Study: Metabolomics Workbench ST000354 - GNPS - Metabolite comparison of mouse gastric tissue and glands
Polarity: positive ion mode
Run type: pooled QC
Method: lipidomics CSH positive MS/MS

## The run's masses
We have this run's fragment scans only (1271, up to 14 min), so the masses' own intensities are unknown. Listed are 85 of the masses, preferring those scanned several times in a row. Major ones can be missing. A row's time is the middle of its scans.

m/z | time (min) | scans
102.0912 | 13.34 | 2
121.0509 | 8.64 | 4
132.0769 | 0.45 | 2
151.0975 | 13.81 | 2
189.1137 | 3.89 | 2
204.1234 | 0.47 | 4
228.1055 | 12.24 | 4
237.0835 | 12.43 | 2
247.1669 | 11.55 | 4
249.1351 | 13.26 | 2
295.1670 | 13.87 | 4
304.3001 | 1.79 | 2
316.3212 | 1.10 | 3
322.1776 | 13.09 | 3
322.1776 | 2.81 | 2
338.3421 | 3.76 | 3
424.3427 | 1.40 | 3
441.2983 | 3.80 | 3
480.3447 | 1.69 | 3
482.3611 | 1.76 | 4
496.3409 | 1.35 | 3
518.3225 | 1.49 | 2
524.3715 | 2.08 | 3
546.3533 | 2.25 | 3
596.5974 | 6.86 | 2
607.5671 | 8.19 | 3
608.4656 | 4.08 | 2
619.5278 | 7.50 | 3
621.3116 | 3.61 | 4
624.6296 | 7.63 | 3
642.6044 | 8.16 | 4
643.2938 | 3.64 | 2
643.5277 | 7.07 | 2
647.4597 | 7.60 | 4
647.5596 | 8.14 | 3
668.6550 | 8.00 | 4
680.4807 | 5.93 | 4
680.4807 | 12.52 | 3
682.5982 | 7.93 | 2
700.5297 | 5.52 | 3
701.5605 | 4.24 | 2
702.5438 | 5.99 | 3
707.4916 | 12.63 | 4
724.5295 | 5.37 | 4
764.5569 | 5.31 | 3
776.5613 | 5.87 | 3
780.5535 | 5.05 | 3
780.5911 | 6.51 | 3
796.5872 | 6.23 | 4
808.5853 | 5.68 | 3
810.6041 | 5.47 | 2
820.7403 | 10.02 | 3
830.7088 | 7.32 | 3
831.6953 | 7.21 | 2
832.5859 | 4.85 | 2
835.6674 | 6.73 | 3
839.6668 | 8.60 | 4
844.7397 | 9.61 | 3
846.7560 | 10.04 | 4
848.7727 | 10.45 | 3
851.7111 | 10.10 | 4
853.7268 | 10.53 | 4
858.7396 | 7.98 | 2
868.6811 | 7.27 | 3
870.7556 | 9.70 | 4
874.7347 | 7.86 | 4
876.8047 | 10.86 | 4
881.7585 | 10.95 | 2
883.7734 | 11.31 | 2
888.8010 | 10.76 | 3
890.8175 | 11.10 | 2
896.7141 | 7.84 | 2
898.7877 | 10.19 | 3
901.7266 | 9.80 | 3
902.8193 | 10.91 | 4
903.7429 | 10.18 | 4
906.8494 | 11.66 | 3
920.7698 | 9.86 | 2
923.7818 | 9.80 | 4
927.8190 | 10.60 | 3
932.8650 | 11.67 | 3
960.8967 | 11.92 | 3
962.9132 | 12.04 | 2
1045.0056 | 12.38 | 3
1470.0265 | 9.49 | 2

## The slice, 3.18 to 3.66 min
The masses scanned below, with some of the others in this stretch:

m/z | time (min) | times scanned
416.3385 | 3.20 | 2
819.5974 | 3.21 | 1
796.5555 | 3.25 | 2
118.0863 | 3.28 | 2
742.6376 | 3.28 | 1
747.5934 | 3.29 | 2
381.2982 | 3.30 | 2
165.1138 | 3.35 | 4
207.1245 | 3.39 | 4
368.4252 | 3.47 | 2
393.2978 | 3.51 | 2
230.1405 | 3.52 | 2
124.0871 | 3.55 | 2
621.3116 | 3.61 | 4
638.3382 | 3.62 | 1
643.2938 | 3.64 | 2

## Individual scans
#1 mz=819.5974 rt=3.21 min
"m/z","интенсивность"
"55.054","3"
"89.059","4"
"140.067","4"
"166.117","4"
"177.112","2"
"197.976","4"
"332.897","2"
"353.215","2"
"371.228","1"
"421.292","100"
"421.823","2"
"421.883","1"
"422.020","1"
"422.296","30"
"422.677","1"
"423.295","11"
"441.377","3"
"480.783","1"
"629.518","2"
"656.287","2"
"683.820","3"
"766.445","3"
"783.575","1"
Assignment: Tentative composition C46H84NaO10+.
Annotated peaks:
421.292 C23H42NaO5+
423.295 C21H43O8+

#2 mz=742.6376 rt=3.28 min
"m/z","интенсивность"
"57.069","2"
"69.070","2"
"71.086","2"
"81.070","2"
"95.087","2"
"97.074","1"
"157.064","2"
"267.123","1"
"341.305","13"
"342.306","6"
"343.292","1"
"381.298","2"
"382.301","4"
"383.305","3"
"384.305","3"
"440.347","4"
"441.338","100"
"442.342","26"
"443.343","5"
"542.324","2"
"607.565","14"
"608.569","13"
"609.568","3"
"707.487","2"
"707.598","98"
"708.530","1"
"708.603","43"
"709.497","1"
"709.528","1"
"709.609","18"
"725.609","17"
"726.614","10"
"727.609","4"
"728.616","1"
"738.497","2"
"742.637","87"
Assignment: Lipid: DG 18:0_26:6 (C47H80O5, [M+NH4]+). Double-bond positions are not determined.
Annotated peaks:
341.305 C21H41O3+
607.565 C39H75O4+
707.598 C47H79O4+
725.609 C47H81O5+
726.614 C47H82O5+•
742.637 C47H84NO5+ precursor

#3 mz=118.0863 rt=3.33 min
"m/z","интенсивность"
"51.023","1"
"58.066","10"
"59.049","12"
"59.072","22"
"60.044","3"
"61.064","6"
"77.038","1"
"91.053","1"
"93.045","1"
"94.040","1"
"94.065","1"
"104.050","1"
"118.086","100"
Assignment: The ion is C5H12NO2+.
Ranked candidates for C5H12NO2 [M]+:
methoxycarbonyl(trimethyl)azanium, COC(=O)[N+](C)(C)C (26%)
C[N+](C)(C)COC=O (in silico) (4%)
not listed (70%)
Annotated peaks:
58.066 C3H8N+
59.049 C3H7O+
60.044 C2H6NO+
61.064 C3H9O+
118.086 C5H12NO2+ precursor

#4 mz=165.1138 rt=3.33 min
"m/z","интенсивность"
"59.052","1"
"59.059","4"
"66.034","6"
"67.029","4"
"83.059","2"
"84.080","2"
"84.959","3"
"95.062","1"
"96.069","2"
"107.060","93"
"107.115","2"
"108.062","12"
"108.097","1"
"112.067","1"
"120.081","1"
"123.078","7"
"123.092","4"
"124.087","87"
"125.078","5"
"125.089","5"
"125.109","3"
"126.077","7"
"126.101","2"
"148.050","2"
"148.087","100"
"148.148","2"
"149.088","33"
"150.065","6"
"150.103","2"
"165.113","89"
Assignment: The ion is C8H13N4+.
Annotated peaks:
59.059 C2H7N2+
66.034 C4H4N+
67.029 C3H3N2+
107.060 C6H7N2+
123.092 C7H11N2+
124.087 C6H10N3+
148.087 C8H10N3+
165.113 C8H13N4+ precursor

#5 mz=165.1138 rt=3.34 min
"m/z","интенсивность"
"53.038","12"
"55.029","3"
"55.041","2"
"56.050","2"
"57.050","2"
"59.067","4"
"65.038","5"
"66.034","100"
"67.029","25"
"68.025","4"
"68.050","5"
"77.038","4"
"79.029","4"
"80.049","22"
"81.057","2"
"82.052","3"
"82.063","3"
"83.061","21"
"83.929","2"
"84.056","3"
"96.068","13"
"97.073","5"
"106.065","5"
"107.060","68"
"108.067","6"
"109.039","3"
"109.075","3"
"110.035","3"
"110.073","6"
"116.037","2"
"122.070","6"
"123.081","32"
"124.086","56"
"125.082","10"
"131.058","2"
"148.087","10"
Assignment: The ion is C8H13N4+.
Annotated peaks:
53.038 C4H5+
65.038 C5H5+
66.034 C4H4N+
67.029 C3H3N2+
68.050 C4H6N+
77.038 C6H5+
80.049 C5H6N+
83.061 C4H7N2+
106.065 C7H8N+
107.060 C6H7N2+
124.086 C6H10N3+
125.082 C5H9N4+
148.087 C8H10N3+

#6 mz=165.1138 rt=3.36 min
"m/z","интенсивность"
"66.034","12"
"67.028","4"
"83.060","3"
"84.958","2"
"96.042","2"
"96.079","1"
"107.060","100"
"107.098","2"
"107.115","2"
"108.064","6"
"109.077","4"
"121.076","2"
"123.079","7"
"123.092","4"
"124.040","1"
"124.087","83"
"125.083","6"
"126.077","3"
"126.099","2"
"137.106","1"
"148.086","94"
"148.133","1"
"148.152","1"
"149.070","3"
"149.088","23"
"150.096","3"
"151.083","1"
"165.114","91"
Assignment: The ion is C8H13N4+.
Annotated peaks:
66.034 C4H4N+
67.028 C3H3N2+
107.060 C6H7N2+
109.077 C6H9N2+
124.087 C6H10N3+
148.086 C8H10N3+
165.114 C8H13N4+ precursor

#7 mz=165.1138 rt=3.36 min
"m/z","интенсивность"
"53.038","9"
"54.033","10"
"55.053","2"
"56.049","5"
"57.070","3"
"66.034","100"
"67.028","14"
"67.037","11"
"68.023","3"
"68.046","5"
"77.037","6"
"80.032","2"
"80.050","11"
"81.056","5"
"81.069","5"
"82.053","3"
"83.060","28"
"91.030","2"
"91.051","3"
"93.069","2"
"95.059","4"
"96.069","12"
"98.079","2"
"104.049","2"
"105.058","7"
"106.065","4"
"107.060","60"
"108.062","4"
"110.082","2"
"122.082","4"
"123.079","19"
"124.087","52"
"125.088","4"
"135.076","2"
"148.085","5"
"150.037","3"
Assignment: The ion is C8H13N4+.
Annotated peaks:
53.038 C4H5+
54.033 C3H4N+
56.049 C3H6N+
66.034 C4H4N+
67.028 C3H3N2+
80.050 C5H6N+
81.069 C6H9+
83.060 C4H7N2+
106.065 C7H8N+
107.060 C6H7N2+
123.079 C6H9N3+•
124.087 C6H10N3+

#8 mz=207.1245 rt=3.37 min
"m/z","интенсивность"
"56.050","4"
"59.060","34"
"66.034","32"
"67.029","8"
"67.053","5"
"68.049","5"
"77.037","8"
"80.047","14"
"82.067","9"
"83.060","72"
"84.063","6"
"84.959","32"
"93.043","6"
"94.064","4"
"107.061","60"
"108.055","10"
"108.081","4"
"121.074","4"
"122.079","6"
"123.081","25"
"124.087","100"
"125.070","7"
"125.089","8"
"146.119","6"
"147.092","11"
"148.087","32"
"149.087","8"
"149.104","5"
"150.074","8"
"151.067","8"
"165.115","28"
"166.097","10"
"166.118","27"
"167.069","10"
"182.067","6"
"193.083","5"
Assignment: The ion is C10H15N4O+.
Annotated peaks:
56.050 C3H6N+
59.060 C2H7N2+
66.034 C4H4N+
67.029 C3H3N2+
67.053 C5H7+
68.049 C4H6N+
77.037 C6H5+
83.060 C4H7N2+
94.064 C6H8N+
107.061 C6H7N2+
108.055 C5H6N3+
108.081 C7H10N+
123.081 C8H11O+
124.087 C6H10N3+
125.070 C6H9N2O+
147.092 C9H11N2+
148.087 C8H10N3+
166.097 C8H12N3O+

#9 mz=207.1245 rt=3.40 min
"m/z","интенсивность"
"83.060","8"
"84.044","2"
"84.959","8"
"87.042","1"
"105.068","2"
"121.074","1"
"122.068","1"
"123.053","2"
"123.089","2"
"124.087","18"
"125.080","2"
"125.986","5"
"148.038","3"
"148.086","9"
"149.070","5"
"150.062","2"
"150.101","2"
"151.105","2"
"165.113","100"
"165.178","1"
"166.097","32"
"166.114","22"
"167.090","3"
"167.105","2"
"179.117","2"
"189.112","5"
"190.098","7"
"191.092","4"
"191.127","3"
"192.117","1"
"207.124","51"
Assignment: The ion is C10H15N4O+.
Annotated peaks:
83.060 C4H7N2+
124.087 C6H10N3+
148.086 C8H10N3+
165.113 C8H13N4+
166.097 C8H12N3O+
189.112 C10H13N4+
190.098 C10H12N3O+
207.124 C10H15N4O+ precursor

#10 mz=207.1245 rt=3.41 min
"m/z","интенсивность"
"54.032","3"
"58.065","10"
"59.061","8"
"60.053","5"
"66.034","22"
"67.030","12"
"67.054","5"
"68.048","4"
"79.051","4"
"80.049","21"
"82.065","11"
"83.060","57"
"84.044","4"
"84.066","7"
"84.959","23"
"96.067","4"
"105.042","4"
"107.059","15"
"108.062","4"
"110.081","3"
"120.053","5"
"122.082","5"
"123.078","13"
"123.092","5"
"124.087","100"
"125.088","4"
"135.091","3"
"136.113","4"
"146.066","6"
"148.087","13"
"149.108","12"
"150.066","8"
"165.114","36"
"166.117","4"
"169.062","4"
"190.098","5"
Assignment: The ion is C10H15N4O+.
Annotated peaks:
58.065 C3H8N+
59.061 C2H7N2+
66.034 C4H4N+
67.030 C3H3N2+
67.054 C5H7+
80.049 C5H6N+
82.065 C5H8N+
83.060 C4H7N2+
84.044 C4H6NO+
123.078 C6H9N3+•
123.092 C7H11N2+
124.087 C6H10N3+
148.087 C8H10N3+
149.108 C9H13N2+
150.066 C7H8N3O+
190.098 C10H12N3O+

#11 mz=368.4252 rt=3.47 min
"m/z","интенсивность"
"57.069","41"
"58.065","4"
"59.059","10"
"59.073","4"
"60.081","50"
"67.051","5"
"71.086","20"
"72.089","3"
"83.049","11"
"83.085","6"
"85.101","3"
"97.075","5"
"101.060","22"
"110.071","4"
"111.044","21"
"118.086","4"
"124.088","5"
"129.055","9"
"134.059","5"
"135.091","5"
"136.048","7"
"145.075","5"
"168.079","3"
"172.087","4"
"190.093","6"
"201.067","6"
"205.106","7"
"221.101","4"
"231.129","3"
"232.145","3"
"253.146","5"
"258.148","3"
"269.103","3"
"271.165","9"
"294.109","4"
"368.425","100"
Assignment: The ion is C25H54N+. Likely class: Organonitrogen compounds.
Ranked candidates for C25H54N [M]+:
docosyl(trimethyl)azanium, CCCCCCCCCCCCCCCCCCCCCC[N+](C)(C)C (34%)
methyltrioctylammonium, CCCCCCCC[N+](C)(CCCCCCCC)CCCCCCCC (3%)
not listed (63%)
Annotated peaks:
57.069 C4H9+
58.065 C3H8N+
60.081 C3H10N+
71.086 C5H11+
83.085 C6H11+
85.101 C6H13+
368.425 C25H54N+ precursor

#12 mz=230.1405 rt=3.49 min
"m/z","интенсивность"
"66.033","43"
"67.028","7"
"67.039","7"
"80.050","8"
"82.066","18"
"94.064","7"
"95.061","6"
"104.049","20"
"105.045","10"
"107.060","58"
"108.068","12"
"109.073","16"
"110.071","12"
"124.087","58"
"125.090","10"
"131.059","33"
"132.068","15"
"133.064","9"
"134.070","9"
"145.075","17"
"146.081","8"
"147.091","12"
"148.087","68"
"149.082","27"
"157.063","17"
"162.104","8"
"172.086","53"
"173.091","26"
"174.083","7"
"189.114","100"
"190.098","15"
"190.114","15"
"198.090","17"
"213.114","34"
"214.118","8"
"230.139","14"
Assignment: Tentative composition C12H16N5+.
Annotated peaks:
66.033 C4H4N+
67.028 C3H3N2+
80.050 C5H6N+
82.066 C5H8N+
94.064 C6H8N+
95.061 C5H7N2+
104.049 C7H6N+
105.045 C6H5N2+
107.060 C6H7N2+
108.068 C6H8N2+•
110.071 C5H8N3+
124.087 C6H10N3+
131.059 C8H7N2+
132.068 C8H8N2+•
134.070 C7H8N3+
145.075 C9H9N2+
147.091 C9H11N2+
148.087 C8H10N3+
149.082 C7H9N4+
157.063 C9H7N3+•
172.086 C10H10N3+
189.114 C10H13N4+
198.090 C11H10N4+•
213.114 C12H13N4+
230.139 C12H16N5+ precursor

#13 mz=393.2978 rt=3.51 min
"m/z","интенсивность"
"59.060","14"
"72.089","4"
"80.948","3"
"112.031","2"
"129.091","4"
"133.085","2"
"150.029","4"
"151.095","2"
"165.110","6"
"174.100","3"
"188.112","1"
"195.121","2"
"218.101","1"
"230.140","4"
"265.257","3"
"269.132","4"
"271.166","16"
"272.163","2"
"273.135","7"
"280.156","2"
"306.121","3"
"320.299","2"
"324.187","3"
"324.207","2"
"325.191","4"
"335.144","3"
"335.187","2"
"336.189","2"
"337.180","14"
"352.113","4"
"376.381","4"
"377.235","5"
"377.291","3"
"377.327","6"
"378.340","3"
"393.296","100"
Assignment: Tentative composition C22H42NaO4+. This spectrum alone may not be enough to confirm it.

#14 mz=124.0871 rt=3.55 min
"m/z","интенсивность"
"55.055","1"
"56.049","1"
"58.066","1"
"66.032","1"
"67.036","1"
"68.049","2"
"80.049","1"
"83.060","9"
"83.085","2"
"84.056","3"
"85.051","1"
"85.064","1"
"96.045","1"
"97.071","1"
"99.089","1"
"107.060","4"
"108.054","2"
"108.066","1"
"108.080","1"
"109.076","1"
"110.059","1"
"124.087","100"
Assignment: The ion is C6H10N3+.
Annotated peaks:
55.055 C4H7+
56.049 C3H6N+
58.066 C3H8N+
68.049 C4H6N+
80.049 C5H6N+
83.060 C4H7N2+
84.056 C3H6N3+
107.060 C6H7N2+
124.087 C6H10N3+ precursor

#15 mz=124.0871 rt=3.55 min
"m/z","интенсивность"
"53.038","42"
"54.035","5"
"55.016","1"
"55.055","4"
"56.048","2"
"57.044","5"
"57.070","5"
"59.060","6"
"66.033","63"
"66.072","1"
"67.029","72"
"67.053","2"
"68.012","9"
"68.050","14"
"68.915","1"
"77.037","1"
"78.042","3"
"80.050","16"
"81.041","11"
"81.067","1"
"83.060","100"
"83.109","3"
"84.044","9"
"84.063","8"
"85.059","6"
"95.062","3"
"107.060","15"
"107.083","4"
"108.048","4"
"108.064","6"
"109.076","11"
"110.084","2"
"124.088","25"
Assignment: The ion is C6H10N3+. Likely class: Diazines.
Annotated peaks:
53.038 C4H5+
57.044 C2H5N2+
57.070 C4H9+
59.060 C2H7N2+
66.033 C4H4N+
67.029 C3H3N2+
68.050 C4H6N+
80.050 C5H6N+
83.060 C4H7N2+
107.060 C6H7N2+
124.088 C6H10N3+ precursor

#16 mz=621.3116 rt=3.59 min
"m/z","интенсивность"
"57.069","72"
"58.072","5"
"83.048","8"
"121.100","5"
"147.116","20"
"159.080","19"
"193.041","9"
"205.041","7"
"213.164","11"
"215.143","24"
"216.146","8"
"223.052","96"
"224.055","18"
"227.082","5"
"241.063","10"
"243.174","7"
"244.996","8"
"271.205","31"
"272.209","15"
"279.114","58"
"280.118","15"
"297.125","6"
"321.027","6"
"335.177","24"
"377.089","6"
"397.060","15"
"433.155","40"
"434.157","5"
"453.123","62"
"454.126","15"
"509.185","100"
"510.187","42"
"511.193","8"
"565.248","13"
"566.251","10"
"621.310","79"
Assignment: C33H51O7P2+; most likely C33H50O7P2 as [M+H]+. No structure assigned. Likely class: Benzene and substituted derivatives.
Annotated peaks:
57.069 C4H9+
83.048 C5H7O+
121.100 C9H13+
147.116 C11H15+
159.080 C11H11O+
213.164 C16H21+
215.143 C15H19O+
223.052 C11H12O3P+
227.082 C11H16O3P+
243.174 C17H23O+
271.205 C19H27O+
279.114 C15H20O3P+
297.125 C15H22O4P+
321.027 C11H15O7P2+
335.177 C19H28O3P+
377.089 C15H23O7P2+
397.060 C17H19O7P2+
433.155 C19H31O7P2+
453.123 C21H27O7P2+
509.185 C25H35O7P2+
565.248 C29H43O7P2+
621.310 C33H51O7P2+ precursor

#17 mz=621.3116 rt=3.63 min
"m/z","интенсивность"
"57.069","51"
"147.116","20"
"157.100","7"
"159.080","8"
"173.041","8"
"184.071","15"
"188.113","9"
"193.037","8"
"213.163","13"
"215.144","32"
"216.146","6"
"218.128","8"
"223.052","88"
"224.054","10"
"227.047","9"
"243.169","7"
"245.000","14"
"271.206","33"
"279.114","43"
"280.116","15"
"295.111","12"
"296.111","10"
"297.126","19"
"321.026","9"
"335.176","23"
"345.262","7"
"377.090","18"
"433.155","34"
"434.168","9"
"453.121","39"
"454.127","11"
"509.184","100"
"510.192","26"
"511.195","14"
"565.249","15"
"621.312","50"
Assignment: C33H51O7P2+; most likely C33H50O7P2 as [M+H]+. No structure assigned. Likely class: Benzene and substituted derivatives.
Annotated peaks:
57.069 C4H9+
147.116 C11H15+
157.100 C12H13+
159.080 C11H11O+
213.163 C16H21+
223.052 C11H12O3P+
227.047 C10H12O4P+
271.206 C19H27O+
279.114 C15H20O3P+
295.111 C22H15O+
297.126 C22H17O+
335.176 C19H28O3P+
377.090 C15H23O7P2+
433.155 C19H31O7P2+
453.121 C21H27O7P2+
509.184 C25H35O7P2+
510.192 C25H36O7P2+•
565.249 C29H43O7P2+
621.312 C33H51O7P2+ precursor

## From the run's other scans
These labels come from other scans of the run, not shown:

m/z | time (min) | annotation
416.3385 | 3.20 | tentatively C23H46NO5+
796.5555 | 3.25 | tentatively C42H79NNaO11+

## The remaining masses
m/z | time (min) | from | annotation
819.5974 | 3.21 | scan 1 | tentatively C46H84NaO10+
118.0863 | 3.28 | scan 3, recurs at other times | C5H12NO2+ (perhaps background, or a peak's tail)
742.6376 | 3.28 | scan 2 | DG 18:0_26:6, C47H80O5 [M+NH4]+
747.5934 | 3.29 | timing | probably [M+Na]+ of the molecule that gives 742.6376 (DG 18:0_26:6)
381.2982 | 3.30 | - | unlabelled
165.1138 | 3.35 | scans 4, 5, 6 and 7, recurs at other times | C8H13N4+ (perhaps background, or a peak's tail)
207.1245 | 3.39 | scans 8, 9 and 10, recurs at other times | C10H15N4O+ (perhaps background, or a peak's tail)
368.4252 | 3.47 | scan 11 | C25H54N+
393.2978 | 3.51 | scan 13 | tentatively C22H42NaO4+
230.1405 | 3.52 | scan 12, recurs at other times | tentatively C12H16N5+ (perhaps background, or a peak's tail)
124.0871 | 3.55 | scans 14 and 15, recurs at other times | C6H10N3+ (perhaps background, or a peak's tail)
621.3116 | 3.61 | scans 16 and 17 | probably C33H50O7P2 [M+H]+
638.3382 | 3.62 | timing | probably [M+NH4]+ of the molecule that gives 621.3116 (C33H50O7P2)
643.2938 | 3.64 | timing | probably [M+Na]+ of the molecule that gives 621.3116 (C33H50O7P2)

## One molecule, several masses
- At 3.28 min, 2 masses probably come from one molecule, DG 18:0_26:6 (C47H80O5): 742.6376 [M+NH4]+ and 747.5934 [M+Na]+.
- At 3.61 min, 3 masses probably come from one molecule, C33H50O7P2: 621.3116 [M+H]+, 643.2938 [M+Na]+ and 638.3382 [M+NH4]+.